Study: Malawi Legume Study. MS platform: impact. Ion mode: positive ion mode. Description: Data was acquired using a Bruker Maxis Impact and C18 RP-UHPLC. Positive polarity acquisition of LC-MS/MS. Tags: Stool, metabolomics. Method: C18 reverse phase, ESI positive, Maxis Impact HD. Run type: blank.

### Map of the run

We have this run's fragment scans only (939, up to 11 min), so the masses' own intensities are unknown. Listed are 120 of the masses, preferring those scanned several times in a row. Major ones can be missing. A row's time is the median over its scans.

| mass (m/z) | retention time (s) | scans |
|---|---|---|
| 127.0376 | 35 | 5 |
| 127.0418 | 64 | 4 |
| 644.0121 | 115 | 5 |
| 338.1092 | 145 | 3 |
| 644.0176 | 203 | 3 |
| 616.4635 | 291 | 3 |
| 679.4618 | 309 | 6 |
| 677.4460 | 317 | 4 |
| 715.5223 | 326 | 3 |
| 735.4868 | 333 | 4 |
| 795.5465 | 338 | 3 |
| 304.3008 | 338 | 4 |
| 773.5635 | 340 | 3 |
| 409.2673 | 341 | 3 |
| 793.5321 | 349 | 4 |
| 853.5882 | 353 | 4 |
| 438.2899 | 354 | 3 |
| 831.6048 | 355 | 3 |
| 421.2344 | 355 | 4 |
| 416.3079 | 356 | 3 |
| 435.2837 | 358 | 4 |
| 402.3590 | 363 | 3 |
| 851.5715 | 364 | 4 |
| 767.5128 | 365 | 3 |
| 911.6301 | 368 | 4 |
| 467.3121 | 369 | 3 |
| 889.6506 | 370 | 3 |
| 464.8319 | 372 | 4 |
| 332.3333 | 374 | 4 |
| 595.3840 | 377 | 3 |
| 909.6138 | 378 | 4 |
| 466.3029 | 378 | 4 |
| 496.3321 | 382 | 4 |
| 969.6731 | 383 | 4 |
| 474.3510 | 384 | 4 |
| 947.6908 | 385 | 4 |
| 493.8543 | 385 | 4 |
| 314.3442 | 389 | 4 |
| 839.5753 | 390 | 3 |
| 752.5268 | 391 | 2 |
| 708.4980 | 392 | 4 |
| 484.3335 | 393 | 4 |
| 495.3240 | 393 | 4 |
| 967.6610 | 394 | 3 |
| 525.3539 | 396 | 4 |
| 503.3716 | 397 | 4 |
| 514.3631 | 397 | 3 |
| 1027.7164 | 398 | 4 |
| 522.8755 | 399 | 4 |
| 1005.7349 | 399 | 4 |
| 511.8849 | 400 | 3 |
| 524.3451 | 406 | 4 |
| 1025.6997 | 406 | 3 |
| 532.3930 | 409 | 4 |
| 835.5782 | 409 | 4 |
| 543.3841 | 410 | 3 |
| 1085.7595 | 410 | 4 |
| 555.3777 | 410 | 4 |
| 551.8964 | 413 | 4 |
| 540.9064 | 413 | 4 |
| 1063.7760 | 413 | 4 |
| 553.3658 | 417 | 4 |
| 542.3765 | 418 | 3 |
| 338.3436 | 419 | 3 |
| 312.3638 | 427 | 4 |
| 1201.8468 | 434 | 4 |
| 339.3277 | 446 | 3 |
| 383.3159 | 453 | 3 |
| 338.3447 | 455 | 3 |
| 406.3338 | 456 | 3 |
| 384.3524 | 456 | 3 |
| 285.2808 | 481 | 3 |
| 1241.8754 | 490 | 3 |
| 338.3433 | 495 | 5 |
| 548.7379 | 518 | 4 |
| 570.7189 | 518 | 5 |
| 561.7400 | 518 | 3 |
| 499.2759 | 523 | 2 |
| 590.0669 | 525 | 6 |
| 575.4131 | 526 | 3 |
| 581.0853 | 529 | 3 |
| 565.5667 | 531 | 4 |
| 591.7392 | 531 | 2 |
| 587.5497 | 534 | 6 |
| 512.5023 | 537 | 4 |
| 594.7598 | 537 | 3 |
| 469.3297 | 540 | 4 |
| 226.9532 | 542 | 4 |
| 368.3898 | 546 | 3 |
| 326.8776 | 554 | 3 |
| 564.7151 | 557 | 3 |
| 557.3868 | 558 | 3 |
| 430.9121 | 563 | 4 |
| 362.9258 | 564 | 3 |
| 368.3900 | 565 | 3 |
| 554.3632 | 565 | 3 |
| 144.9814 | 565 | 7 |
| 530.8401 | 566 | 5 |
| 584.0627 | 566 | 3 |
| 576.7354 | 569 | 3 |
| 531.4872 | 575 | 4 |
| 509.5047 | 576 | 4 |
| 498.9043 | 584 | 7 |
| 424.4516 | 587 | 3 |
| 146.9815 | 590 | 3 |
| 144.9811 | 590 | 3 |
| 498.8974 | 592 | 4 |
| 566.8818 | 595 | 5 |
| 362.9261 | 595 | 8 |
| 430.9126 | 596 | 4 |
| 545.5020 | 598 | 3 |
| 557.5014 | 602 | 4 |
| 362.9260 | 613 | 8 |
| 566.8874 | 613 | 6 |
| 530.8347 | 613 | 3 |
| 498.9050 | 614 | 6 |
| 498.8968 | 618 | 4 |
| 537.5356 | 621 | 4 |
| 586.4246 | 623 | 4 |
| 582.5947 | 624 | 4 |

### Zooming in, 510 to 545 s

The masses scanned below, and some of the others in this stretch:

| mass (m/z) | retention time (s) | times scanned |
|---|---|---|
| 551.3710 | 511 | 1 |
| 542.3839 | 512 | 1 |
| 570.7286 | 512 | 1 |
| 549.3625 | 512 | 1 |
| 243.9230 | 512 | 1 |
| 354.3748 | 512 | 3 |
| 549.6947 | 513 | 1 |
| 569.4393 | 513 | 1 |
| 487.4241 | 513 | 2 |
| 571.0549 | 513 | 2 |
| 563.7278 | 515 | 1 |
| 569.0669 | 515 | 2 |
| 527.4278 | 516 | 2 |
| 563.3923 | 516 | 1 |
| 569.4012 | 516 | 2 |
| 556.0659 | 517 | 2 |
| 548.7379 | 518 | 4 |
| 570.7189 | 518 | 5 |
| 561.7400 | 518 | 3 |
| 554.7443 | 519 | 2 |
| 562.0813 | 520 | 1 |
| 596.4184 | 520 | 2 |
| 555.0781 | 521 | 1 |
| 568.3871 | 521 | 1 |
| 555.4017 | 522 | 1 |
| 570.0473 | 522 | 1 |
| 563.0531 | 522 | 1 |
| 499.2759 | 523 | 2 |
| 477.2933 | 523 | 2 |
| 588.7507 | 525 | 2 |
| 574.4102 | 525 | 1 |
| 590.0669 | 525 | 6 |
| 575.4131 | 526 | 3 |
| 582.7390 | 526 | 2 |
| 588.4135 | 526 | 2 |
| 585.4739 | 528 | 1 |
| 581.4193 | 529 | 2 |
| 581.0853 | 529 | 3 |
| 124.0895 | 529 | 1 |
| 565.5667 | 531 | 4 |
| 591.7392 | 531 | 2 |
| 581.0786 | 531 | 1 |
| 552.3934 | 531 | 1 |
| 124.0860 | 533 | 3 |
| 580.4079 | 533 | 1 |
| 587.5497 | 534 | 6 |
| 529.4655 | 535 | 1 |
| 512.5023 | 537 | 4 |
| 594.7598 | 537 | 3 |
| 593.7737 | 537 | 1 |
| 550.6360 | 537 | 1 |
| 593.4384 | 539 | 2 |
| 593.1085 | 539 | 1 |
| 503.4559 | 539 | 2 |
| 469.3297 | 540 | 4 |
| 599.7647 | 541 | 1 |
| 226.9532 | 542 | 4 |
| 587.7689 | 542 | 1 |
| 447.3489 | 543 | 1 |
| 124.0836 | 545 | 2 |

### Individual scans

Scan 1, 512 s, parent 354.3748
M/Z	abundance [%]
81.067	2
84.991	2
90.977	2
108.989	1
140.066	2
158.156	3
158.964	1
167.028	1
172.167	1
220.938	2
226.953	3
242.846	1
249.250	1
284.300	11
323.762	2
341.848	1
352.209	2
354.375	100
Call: Ion formula probably C23H48NO+. This scan alone may not settle the call.

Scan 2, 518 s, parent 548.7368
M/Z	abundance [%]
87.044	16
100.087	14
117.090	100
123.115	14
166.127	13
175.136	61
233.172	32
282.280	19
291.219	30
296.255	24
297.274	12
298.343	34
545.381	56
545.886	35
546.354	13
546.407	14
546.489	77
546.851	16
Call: Fragments with one fitting formula: 87.044 C4H7O2+. No formula scored well. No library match.

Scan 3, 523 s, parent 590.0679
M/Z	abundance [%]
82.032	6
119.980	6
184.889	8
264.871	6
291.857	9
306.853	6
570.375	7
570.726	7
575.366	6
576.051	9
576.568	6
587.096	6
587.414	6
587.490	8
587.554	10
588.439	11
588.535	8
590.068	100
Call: Reads as inorganic or metal-containing ion. This scan alone may not settle the call. (p = 0.73)

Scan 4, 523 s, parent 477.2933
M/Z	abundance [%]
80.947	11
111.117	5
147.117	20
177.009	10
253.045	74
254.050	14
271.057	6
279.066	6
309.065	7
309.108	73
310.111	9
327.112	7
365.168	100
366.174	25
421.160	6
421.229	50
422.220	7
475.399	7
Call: Neutral losses: C4H8 to 421.229. Fragments with one fitting formula: 147.117 C11H15+, 111.117 C8H15+. No formula scored well. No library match.

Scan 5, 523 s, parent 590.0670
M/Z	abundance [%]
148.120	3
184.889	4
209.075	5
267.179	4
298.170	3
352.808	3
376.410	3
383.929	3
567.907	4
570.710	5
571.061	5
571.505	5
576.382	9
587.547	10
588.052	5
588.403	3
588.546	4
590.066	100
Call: Reads as inorganic or metal-containing ion. This scan alone may not settle the call. (p = 0.74)

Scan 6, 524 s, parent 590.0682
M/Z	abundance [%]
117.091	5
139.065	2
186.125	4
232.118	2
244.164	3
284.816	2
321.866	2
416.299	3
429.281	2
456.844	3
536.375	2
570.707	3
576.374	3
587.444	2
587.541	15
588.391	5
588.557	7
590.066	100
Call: Reads as inorganic or metal-containing ion. This scan alone may not settle the call. (p = 0.78)

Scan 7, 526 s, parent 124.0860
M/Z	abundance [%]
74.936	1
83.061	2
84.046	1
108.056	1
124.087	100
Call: Ion formula probably C6H10N3+. This scan alone may not settle the call. (p = 0.63).
Peaks:
124.087 = C6H10N3+ precursor
108.056 = C5H6N3+ loss of CH4
83.061 = C4H7N2+ loss of C2H3N

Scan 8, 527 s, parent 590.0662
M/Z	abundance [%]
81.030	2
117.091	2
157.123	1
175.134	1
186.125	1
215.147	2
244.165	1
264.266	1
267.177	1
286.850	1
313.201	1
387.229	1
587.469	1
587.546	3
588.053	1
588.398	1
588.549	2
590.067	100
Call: Reads as inorganic or metal-containing ion. This scan alone may not settle the call. (p = 0.78)

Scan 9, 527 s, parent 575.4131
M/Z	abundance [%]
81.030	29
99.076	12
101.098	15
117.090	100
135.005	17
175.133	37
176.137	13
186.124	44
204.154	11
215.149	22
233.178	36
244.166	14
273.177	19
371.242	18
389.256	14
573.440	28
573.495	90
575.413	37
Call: No formula scored well. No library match.

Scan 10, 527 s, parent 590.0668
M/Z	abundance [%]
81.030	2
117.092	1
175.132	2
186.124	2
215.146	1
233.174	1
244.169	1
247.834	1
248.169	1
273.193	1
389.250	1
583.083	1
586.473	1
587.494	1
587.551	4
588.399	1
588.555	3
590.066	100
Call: Reads as inorganic or metal-containing ion. This scan alone may not settle the call. (p = 0.78)

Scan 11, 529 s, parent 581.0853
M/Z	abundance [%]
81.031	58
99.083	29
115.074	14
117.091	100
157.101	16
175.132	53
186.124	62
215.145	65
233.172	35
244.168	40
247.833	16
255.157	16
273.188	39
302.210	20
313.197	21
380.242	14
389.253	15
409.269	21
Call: Fragments with one fitting formula: 157.101 C12H13+. No formula scored well. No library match.

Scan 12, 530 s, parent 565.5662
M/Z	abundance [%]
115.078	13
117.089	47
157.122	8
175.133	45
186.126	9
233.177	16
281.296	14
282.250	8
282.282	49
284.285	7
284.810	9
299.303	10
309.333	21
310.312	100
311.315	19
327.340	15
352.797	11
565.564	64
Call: Likely N-[2-(hexadecanoylamino)ethyl]octadecanamide, CCCCCCCCCCCCCCCCCC(=O)NCCNC(=O)CCCCCCCCCCCCCCC or a close isomer (C36H72N2O2, [M+H]+).

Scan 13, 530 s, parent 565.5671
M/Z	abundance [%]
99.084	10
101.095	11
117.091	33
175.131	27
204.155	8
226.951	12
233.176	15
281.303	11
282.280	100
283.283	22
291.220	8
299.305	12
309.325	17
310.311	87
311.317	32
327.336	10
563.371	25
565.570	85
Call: Ion formula probably C36H73N2O2+. (p = 0.59).
Possible structures for C36H72N2O2 [M+H]+ (probability):
20% N-[2-(hexadecanoylamino)ethyl]octadecanamide, CCCCCCCCCCCCCCCCCC(=O)NCCNC(=O)CCCCCCCCCCCCCCC
10% N-[4-(hexadecanoylamino)butyl]hexadecanamide, CCCCCCCCCCCCCCCC(=O)NCCCCNC(=O)CCCCCCCCCCCCCCC
70% other
Peaks:
565.570 = C36H73N2O2+ precursor
327.336 = C20H43N2O+
310.311 = C20H40NO+
309.325 = C20H41N2+
299.305 = C18H39N2O+
282.280 = C18H36NO+
117.091 = C6H13O2+
101.095 = C6H13O+

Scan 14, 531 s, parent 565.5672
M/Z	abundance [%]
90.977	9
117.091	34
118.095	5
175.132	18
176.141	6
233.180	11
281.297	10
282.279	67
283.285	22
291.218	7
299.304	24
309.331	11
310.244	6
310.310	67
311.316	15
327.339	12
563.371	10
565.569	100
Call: Ion formula probably C36H73N2O2+. (p = 0.57).
Possible structures for C36H72N2O2 [M+H]+ (probability):
32% N-[2-(hexadecanoylamino)ethyl]octadecanamide, CCCCCCCCCCCCCCCCCC(=O)NCCNC(=O)CCCCCCCCCCCCCCC
9% N-[4-(hexadecanoylamino)butyl]hexadecanamide, CCCCCCCCCCCCCCCC(=O)NCCCCNC(=O)CCCCCCCCCCCCCCC
59% other
Peaks:
565.569 = C36H73N2O2+ precursor
327.339 = C20H43N2O+
310.310 = C20H40NO+
299.304 = C18H39N2O+
282.279 = C18H36NO+
281.297 = C18H37N2+
117.091 = C6H13O2+

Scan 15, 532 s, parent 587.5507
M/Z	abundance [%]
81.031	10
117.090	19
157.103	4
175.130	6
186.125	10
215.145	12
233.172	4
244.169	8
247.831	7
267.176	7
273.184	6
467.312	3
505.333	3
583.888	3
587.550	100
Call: Comes out with scan 12, and together they fit one molecule, C36H72N2O2, as [M+H]+ there and [M+Na]+ here. So this ion is probably C36H72N2NaO2+.

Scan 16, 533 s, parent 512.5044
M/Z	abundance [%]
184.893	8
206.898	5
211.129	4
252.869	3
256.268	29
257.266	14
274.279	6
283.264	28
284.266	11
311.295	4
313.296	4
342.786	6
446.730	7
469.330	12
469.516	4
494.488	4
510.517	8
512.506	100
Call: Ion formula probably C32H66NO3+.

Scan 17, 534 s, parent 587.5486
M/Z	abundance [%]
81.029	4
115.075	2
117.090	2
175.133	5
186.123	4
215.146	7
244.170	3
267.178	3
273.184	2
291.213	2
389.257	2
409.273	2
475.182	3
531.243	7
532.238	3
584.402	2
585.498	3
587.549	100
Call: Elutes with scan 12, and together they fit one molecule, C36H72N2O2, as [M+H]+ there and [M+Na]+ here. So this ion is probably C36H72N2NaO2+.

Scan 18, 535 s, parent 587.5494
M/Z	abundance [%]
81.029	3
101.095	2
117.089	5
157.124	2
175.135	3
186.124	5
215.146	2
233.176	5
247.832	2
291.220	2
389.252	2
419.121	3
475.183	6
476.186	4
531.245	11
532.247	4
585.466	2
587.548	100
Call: Comes out with scan 12, and the two masses fit one molecule, C36H72N2O2, as [M+H]+ there and [M+Na]+ here. That would make the ion C36H72N2NaO2+.

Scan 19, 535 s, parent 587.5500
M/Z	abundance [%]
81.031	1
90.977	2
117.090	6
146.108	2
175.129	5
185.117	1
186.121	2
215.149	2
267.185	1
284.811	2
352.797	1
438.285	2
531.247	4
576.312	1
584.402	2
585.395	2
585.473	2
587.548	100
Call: Appears at about the same time as scan 12, and together they fit one molecule, C36H72N2O2, as [M+H]+ there and [M+Na]+ here. That would make the ion C36H72N2NaO2+.

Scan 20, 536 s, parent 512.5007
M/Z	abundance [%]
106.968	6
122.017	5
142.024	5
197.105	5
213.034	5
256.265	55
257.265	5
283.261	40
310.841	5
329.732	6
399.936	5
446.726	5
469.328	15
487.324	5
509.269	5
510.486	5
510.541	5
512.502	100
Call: Ion formula probably C32H66NO3+. This scan alone may not settle the call. (p = 0.79).
Peaks:
512.502 = C32H66NO3+ precursor
283.261 = C18H35O2+
256.265 = C16H34NO+

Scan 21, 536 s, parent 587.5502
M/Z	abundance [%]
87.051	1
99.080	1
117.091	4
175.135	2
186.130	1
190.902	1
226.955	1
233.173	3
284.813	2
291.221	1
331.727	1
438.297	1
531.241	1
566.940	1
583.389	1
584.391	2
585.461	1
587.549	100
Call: Comes out with scan 12, and the two masses fit one molecule, C36H72N2O2, as [M+H]+ there and [M+Na]+ here. The ion is then C36H72N2NaO2+.

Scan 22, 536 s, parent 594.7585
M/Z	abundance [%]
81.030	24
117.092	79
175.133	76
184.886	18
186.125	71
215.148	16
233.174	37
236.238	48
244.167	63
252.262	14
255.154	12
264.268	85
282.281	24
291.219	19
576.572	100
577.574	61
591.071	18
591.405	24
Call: No formula scored well. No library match.

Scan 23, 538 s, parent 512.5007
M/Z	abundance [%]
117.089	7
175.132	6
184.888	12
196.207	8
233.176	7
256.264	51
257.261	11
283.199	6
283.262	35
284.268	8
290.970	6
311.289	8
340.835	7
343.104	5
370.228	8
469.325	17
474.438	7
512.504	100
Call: Ion formula probably C32H66NO3+. This scan alone may not settle the call.

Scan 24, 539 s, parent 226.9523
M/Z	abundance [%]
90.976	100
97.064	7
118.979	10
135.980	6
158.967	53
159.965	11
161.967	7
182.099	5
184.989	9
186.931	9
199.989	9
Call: Reads as salt cluster ion. (p = 0.80)

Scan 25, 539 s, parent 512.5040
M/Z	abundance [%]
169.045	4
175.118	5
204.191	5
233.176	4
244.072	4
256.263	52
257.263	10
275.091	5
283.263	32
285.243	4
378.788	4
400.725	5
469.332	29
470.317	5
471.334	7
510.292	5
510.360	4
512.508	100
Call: Ion formula probably C32H66NO3+. (p = 0.81).
Peaks:
512.508 = C32H66NO3+ precursor
285.243 = C17H33O3+
283.263 = C18H35O2+
256.263 = C16H34NO+

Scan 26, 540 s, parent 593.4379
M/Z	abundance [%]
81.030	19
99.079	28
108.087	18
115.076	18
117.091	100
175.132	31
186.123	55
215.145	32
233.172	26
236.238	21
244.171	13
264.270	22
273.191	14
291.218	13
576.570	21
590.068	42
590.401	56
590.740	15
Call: Fragments with one fitting formula: 115.076 C6H11O2+. No formula scored well. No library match.

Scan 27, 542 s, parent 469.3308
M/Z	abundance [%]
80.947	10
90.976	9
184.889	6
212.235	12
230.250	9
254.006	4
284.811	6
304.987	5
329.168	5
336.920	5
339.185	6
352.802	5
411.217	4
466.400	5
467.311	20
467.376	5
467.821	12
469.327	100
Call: Ion formula probably C28H46NaO4+. Another ion of the same compound would help confirm this.

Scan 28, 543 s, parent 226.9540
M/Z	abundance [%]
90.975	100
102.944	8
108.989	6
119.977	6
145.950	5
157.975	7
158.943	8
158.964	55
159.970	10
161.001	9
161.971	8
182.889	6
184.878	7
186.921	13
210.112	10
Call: Reads as salt cluster ion. (p = 0.80)

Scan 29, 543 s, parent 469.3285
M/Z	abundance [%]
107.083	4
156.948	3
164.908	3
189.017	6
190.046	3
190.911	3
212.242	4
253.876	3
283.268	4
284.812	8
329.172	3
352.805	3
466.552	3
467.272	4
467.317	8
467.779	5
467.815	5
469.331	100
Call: The ion is C28H46NaO4+. Another ion of the same compound would help confirm this.

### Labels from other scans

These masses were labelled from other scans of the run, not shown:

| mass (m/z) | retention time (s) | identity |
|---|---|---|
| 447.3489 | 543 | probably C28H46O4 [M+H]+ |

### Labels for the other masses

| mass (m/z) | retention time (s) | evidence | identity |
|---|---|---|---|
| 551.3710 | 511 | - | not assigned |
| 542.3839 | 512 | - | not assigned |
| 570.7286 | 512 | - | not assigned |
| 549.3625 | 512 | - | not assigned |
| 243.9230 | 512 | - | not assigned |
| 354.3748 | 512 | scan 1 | tentatively C23H48NO+ |
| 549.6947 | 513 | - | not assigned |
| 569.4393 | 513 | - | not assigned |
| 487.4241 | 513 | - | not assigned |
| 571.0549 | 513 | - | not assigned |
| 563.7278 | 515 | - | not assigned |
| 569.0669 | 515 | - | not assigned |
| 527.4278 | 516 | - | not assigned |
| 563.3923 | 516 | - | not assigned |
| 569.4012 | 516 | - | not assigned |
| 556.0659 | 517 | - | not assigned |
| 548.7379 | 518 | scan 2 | not assigned |
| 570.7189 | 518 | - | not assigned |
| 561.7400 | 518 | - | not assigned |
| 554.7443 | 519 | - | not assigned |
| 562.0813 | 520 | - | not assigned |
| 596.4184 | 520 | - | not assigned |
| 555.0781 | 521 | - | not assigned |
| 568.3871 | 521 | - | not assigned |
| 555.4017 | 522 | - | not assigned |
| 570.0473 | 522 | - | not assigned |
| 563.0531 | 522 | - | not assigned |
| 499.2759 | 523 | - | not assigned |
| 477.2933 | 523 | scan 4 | not assigned |
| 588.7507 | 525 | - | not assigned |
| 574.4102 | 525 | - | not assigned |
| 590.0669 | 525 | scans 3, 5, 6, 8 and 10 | probably an inorganic or metal-containing ion |
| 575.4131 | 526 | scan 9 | not assigned |
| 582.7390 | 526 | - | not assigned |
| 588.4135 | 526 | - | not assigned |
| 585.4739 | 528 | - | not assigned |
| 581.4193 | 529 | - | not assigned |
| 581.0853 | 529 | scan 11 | not assigned |
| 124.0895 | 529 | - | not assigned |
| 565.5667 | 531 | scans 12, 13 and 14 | likely N-[2-(hexadecanoylamino)ethyl]octadecanamide or an isomer, C36H72N2O2 [M+H]+, usually a lab contaminant |
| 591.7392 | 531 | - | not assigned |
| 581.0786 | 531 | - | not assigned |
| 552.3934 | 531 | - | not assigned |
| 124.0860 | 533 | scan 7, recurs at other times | tentatively C6H10N3+ (perhaps background, or a peak's tail) |
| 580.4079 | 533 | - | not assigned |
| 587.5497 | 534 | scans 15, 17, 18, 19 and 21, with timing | probably [M+Na]+ of the molecule that gives 565.5667 (likely N-[2-(hexadecanoylamino)ethyl]octadecanamide or an isomer), usually a lab contaminant |
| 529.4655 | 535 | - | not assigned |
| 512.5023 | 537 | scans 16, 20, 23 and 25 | tentatively C32H66NO3+ |
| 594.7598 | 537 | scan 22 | not assigned |
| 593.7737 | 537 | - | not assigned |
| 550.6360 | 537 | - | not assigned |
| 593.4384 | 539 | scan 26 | not assigned |
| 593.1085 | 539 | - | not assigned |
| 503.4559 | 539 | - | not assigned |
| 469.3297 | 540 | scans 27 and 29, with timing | probably [M+Na]+ of the molecule that gives 447.3489 (C28H46O4) |
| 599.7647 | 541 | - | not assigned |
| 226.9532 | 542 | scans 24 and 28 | probably a salt cluster ion |
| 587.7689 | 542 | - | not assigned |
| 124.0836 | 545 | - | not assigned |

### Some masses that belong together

- At 531 s, 2 masses probably come from one molecule, likely N-[2-(hexadecanoylamino)ethyl]octadecanamide or an isomer (C36H72N2O2), usually a lab contaminant: 565.5667 [M+H]+ and 587.5497 [M+Na]+.
- At 543 s, 2 masses probably come from one molecule, C28H46O4: 447.3489 [M+H]+ and 469.3297 [M+Na]+.